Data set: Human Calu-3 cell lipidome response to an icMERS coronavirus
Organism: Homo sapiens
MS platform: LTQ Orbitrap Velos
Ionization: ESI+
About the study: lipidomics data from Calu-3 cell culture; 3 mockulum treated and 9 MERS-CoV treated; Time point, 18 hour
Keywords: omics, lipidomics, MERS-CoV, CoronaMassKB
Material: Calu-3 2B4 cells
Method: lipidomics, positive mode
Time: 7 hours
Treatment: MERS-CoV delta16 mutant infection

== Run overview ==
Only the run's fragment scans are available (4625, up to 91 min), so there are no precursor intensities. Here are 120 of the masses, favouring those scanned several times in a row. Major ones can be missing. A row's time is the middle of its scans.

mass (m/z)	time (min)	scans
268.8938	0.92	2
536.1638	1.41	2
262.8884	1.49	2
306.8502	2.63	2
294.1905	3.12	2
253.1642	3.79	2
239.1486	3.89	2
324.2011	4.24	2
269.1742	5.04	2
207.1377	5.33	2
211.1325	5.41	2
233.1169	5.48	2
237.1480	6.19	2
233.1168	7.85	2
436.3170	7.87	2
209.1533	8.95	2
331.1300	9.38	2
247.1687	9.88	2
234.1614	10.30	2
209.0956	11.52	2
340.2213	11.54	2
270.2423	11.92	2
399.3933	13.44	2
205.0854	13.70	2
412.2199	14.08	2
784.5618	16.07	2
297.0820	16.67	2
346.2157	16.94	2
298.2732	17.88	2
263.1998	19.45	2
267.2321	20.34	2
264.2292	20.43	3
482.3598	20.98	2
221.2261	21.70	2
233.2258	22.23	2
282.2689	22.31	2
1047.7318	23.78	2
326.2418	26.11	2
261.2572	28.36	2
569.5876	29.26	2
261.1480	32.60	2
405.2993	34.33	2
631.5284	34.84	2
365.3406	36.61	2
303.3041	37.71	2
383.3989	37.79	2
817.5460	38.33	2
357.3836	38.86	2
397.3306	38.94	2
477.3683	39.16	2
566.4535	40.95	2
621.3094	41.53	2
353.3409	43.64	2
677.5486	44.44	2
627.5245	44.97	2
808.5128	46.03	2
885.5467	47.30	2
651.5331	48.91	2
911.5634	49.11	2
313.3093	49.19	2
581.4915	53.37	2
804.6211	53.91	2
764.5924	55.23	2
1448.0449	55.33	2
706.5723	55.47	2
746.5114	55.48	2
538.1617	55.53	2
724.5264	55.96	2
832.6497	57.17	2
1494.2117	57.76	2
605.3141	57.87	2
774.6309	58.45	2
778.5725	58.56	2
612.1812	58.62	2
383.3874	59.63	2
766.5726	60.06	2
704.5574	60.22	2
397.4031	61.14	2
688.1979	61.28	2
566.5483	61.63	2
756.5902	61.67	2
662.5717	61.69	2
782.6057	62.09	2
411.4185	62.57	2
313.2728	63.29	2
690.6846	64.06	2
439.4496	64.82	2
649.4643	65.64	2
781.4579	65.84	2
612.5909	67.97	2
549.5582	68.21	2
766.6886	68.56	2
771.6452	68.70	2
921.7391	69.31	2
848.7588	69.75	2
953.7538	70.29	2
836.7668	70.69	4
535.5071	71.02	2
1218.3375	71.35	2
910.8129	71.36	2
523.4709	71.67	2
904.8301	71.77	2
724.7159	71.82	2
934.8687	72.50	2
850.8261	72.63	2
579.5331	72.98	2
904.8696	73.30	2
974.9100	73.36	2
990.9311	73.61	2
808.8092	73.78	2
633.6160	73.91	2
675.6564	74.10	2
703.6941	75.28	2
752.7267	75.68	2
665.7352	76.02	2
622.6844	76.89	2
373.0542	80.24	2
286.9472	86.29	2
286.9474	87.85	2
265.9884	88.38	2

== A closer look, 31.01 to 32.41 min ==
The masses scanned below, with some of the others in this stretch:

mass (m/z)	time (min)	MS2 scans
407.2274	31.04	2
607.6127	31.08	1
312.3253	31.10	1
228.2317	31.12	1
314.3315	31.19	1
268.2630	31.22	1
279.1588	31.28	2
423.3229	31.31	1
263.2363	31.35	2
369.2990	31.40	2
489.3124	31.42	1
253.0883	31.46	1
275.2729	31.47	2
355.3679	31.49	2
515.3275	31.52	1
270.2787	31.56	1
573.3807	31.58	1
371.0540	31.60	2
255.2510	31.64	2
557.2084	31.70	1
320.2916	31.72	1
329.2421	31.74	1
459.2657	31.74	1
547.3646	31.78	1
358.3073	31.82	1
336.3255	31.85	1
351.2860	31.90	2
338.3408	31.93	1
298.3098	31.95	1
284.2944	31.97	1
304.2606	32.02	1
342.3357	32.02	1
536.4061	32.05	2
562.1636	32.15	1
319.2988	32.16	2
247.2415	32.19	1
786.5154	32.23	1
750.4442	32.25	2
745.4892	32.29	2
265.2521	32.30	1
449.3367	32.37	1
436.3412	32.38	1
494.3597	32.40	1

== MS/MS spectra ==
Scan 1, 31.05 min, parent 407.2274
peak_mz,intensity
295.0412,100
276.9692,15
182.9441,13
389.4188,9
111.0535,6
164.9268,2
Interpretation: The ion is C20H39O4S2+. This scan alone may not settle the call. Much of the strong signal is not assigned to this ion.

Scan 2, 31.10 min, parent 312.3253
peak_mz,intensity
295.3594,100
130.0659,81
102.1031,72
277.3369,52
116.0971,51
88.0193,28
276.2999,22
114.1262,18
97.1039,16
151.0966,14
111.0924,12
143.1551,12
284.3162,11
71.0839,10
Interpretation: Best ion formula, uncertain: C20H42NO+. This scan alone may not settle the call. Much of the strong signal is not assigned to this ion.

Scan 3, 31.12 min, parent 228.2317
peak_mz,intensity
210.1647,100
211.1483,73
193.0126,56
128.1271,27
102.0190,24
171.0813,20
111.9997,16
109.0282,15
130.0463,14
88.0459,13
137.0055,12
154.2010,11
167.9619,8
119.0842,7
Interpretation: Best ion formula, uncertain: C14H30NO+. This scan alone may not settle the call. Much of the strong signal is not assigned to this ion.

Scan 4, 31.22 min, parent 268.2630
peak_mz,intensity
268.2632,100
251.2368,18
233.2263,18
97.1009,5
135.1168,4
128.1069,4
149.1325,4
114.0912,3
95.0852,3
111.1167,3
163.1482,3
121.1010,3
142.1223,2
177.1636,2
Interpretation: Probably FA 17:1 amide, C17H33NO, as [M+H]+.
Peak formulas, by exact mass: 95.0852: C7H11+ | 97.1009: C7H13+ | 111.1167: C8H15+ | 114.0912: C6H12NO+ | 121.1010: C9H13+ | 128.1069: C7H14NO+ | 135.1168: C10H15+ | 142.1223: C8H16NO+ | 233.2263: C17H29+ (loss of H2O + NH3) | 251.2368: C17H31O+ (loss of NH3) | 268.2632: C17H34NO+ precursor

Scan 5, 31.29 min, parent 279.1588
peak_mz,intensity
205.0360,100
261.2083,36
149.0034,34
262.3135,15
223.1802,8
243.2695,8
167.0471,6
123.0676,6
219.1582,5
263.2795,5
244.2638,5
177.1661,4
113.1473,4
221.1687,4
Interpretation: The ion is C16H23O4+. This scan alone may not settle the call. Much of the strong signal is not assigned to this ion.

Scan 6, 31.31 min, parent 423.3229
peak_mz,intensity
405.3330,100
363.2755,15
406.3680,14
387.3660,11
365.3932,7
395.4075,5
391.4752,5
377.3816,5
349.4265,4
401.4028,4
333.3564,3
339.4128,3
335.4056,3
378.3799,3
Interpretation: Best ion formula, uncertain: C27H44NaO2+. This ion alone may not settle the call. Much of the strong signal is not assigned to this ion.

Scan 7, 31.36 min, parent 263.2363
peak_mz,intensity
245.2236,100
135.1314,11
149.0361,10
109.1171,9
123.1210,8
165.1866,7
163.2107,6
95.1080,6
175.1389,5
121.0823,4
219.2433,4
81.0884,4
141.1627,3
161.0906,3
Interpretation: Best ion formula, uncertain: C18H31O+.

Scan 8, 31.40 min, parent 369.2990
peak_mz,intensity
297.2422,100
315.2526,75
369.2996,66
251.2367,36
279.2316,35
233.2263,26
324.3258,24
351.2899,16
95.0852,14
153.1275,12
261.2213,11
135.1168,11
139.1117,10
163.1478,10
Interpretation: The ion is C22H41O4+.
Structure candidates, most likely first: 1,6-dioxacyclotetracosane-7,24-dione, O=C1CCCCCCCCCCCCCCCCC(=O)OCCCCO1 as [M+H]+: 0.25 | O=C(O)CCCCCCCCCCCCCCCCC(=O)OCCCCO as [M+H-H2O]+ (in silico): 0.04 | other: 0.71
Peak formulas, by exact mass: 95.0852: C7H11+ | 135.1168: C10H15+ | 139.1117: C9H15O+ | 153.1275: C10H17O+ | 163.1478: C12H19+ | 233.2263: C17H29+ | 251.2367: C17H31O+ | 279.2316: C18H31O2+ (loss of C4H10O2) | 297.2422: C18H33O3+ (loss of C4H8O) | 315.2526: C18H35O4+ (loss of C4H6) | 351.2899: C22H39O3+ (loss of H2O) | 369.2996: C22H41O4+ precursor

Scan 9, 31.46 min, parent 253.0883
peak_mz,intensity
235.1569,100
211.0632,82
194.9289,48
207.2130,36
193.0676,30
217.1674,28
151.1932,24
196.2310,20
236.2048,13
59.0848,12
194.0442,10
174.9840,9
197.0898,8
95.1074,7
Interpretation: Neutral losses: C2H4O2 to 193.0676. Low-mass fragments fit 59.0848 C4H11+. Formula: undetermined. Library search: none.

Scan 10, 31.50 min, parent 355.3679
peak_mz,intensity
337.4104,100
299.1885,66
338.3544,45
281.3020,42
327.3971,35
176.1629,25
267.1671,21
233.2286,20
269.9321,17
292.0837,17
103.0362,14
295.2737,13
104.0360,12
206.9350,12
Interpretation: Likely siloxane background ion. This scan alone may not settle the call.

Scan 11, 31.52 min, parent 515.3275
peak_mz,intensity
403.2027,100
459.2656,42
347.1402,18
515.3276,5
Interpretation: Likely formula C31H47O4P ([M+H]+, ion C31H48O4P+).
Peak formulas, by exact mass: 347.1402: C19H24O4P+ | 403.2027: C23H32O4P+ | 459.2656: C27H40O4P+ (loss of C4H8) | 515.3276: C31H48O4P+ precursor

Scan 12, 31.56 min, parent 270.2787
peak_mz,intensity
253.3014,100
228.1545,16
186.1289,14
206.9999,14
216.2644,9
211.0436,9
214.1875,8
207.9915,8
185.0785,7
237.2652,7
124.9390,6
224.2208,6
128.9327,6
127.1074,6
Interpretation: Best ion formula, uncertain: C17H36NO+. Much of the strong signal is not assigned to this ion.

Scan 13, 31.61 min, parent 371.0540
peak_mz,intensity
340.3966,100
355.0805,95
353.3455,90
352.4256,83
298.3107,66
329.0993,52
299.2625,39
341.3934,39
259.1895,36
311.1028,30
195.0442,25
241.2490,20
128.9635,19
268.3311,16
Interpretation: Likely metal adduct ion. This scan alone may not settle the call.

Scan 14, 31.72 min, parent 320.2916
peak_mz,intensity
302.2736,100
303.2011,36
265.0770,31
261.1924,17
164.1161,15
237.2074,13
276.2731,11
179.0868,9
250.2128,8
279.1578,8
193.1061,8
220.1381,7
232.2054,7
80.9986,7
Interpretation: The ion is C19H39NNaO+. This ion alone may not settle the call. Much of the strong signal is not assigned to this ion.

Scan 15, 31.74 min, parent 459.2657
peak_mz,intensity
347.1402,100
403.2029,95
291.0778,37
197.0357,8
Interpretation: Best ion formula, uncertain: C27H40O4P+.
Peak formulas, by exact mass: 197.0357: C9H10O3P+ | 291.0778: C15H16O4P+ | 347.1402: C19H24O4P+ | 403.2029: C23H32O4P+ (loss of C4H8)

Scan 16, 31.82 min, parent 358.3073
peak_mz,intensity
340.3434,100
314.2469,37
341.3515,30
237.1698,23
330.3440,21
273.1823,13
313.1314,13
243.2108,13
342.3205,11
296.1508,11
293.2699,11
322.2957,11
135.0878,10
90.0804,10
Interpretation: The ion is C22H41NNaO+. This ion alone may not settle the call. Much of the strong signal is not assigned to this ion.

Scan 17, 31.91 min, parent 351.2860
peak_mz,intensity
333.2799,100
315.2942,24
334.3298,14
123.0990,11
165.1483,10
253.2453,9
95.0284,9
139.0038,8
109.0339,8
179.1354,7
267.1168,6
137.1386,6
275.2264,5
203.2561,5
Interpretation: The ion is C20H40NaO3+. This ion alone may not settle the call.

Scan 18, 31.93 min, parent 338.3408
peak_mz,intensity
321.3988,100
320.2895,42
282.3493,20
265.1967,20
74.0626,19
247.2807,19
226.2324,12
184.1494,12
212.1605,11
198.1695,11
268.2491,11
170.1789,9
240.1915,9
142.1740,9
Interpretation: Best ion formula, uncertain: C22H44NO+. This scan alone may not settle the call. Much of the strong signal is not assigned to this ion.

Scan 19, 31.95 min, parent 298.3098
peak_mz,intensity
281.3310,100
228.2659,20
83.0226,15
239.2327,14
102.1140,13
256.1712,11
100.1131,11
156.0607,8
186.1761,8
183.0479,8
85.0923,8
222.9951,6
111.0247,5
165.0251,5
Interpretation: Best ion formula, uncertain: C19H40NO+.

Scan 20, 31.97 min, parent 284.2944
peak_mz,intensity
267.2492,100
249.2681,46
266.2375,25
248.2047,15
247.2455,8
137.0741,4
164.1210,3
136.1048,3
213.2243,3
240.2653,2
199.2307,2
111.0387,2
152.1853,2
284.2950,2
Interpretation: Best ion formula, uncertain: C18H38NO+. Much of the strong signal is not assigned to this ion.

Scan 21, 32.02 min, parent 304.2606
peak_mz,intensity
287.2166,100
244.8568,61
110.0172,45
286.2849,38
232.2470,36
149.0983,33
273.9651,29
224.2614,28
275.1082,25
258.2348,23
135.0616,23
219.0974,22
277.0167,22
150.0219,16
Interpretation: The ion is C18H35NNaO+. This ion alone may not settle the call. Much of the strong signal is not assigned to this ion.

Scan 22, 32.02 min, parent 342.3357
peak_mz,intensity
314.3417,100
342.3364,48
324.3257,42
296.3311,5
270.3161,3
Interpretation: Likely formula C21H43NO2 ([M+H]+, ion C21H44NO2+).
Peak formulas, by exact mass: 296.3311: C20H42N+ (loss of CH2O2) | 314.3417: C20H44NO+ (loss of CO) | 324.3257: C21H42NO+ (loss of H2O) | 342.3364: C21H44NO2+ precursor

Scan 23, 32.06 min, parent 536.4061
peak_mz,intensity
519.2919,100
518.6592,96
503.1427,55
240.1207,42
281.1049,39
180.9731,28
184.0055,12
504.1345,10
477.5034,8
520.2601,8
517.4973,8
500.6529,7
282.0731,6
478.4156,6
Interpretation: The ion is C28H59NO6P+. This scan alone may not settle the call. Much of the strong signal is not assigned to this ion.

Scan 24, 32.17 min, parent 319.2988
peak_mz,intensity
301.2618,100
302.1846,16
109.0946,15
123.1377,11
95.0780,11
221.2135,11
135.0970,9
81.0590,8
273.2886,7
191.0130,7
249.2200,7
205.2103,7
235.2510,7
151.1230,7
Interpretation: The ion is C22H39O+. This scan alone may not settle the call. Much of the strong signal is not assigned to this ion.

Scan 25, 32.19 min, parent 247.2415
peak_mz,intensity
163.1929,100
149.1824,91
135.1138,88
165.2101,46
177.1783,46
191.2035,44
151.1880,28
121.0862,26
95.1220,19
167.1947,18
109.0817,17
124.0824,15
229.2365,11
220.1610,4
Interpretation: The ion is C18H31+. This scan alone may not settle the call. Much of the strong signal is not assigned to this ion.

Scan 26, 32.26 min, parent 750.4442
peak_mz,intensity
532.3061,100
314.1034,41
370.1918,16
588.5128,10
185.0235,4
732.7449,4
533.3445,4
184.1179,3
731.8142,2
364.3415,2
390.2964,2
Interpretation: Likely formula C44H61N3O6 ([M+Na]+, ion C44H61N3NaO6+). This scan alone may not settle the call.
Structure candidates for C44H61N3O6 [M+Na]+, most likely first: CC(C)(C)c1cc(Cn2c(=O)n(Cc3cc(C(C)(C)C)c(O)c(C(C)(C)C)c3)c(=O)n(Cc3cc(C(C)(C)C)c(O)c(C(C)(C)C)c3)c2=O)ccc1O: 0.17 | other: 0.83
Peak formulas, by exact mass: 370.1918: C24H24N3O+ | 532.3061: C33H42NO5+

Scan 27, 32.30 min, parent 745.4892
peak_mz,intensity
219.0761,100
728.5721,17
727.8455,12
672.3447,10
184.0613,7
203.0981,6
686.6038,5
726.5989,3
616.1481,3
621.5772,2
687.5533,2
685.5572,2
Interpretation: Elutes with scan 26, and together they fit one molecule, C44H61N3O6, as [M+Na]+ there and [M+NH4]+ here. That would make the ion C44H65N4O6+.
Peak formulas, by exact mass: 219.0761: C11H11N2O3+

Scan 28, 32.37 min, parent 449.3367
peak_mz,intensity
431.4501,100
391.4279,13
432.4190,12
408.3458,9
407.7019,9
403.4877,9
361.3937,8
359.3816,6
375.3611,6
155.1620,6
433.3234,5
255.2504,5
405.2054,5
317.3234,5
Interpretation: Best ion formula, uncertain: C26H45N2O4+. This scan alone may not settle the call. Much of the strong signal is not assigned to this ion.

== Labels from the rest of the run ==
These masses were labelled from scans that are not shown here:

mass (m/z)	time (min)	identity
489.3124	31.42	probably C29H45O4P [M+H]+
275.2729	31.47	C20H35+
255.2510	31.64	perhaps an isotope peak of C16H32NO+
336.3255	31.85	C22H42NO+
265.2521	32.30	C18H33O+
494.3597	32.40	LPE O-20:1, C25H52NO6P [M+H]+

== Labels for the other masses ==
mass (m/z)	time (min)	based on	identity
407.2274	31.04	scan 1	probably C20H39O4S2+ (the spectrum may be mixed)
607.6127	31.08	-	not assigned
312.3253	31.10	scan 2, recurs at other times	tentatively C20H42NO+ (the spectrum may be mixed) (perhaps background, or a peak's tail)
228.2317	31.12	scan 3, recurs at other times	tentatively C14H30NO+ (the spectrum may be mixed) (perhaps background, or a peak's tail)
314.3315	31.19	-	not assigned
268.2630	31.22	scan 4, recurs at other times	likely FA 17:1 amide, C17H33NO [M+H]+, usually a lab contaminant (perhaps background, or a peak's tail)
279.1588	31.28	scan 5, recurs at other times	probably C16H23O4+ (the spectrum may be mixed) (perhaps background, or a peak's tail)
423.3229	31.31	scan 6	tentatively C27H44NaO2+ (the spectrum may be mixed)
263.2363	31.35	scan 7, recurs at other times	tentatively C18H31O+ (perhaps background, or a peak's tail)
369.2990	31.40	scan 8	C22H41O4+
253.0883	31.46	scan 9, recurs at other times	not assigned (perhaps background, or a peak's tail)
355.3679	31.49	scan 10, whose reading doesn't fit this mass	not assigned
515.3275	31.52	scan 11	probably C31H47O4P [M+H]+
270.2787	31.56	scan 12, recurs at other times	tentatively C17H36NO+ (the spectrum may be mixed) (perhaps background, or a peak's tail)
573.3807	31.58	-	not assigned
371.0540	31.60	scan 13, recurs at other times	probably a metal adduct ion (perhaps background, or a peak's tail)
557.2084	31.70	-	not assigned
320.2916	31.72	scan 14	probably C19H39NNaO+ (the spectrum may be mixed)
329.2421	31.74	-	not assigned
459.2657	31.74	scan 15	tentatively C27H40O4P+
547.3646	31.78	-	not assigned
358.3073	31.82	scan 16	probably C22H41NNaO+ (the spectrum may be mixed)
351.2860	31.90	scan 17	probably C20H40NaO3+
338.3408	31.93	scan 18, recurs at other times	tentatively C22H44NO+ (the spectrum may be mixed) (perhaps background, or a peak's tail)
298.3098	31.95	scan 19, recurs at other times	tentatively C19H40NO+ (perhaps background, or a peak's tail)
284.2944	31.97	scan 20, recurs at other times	tentatively C18H38NO+ (the spectrum may be mixed) (perhaps background, or a peak's tail)
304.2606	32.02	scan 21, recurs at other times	probably C18H35NNaO+ (the spectrum may be mixed) (perhaps background, or a peak's tail)
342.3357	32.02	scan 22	probably C21H43NO2 [M+H]+
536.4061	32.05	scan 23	probably C28H59NO6P+ (the spectrum may be mixed)
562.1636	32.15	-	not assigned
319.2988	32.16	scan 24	probably C22H39O+ (the spectrum may be mixed)
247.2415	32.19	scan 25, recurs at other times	probably C18H31+ (the spectrum may be mixed) (perhaps background, or a peak's tail)
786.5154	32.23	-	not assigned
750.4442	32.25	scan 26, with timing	probably [M+Na]+ of the molecule that gives 745.4892 (C44H61N3O6)
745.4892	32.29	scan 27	probably C44H61N3O6 [M+NH4]+
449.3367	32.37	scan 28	tentatively C26H45N2O4+ (the spectrum may be mixed)
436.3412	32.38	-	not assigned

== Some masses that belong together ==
- At 32.29 min, 2 masses probably come from one molecule, C44H61N3O6: 745.4892 [M+NH4]+ and 750.4442 [M+Na]+.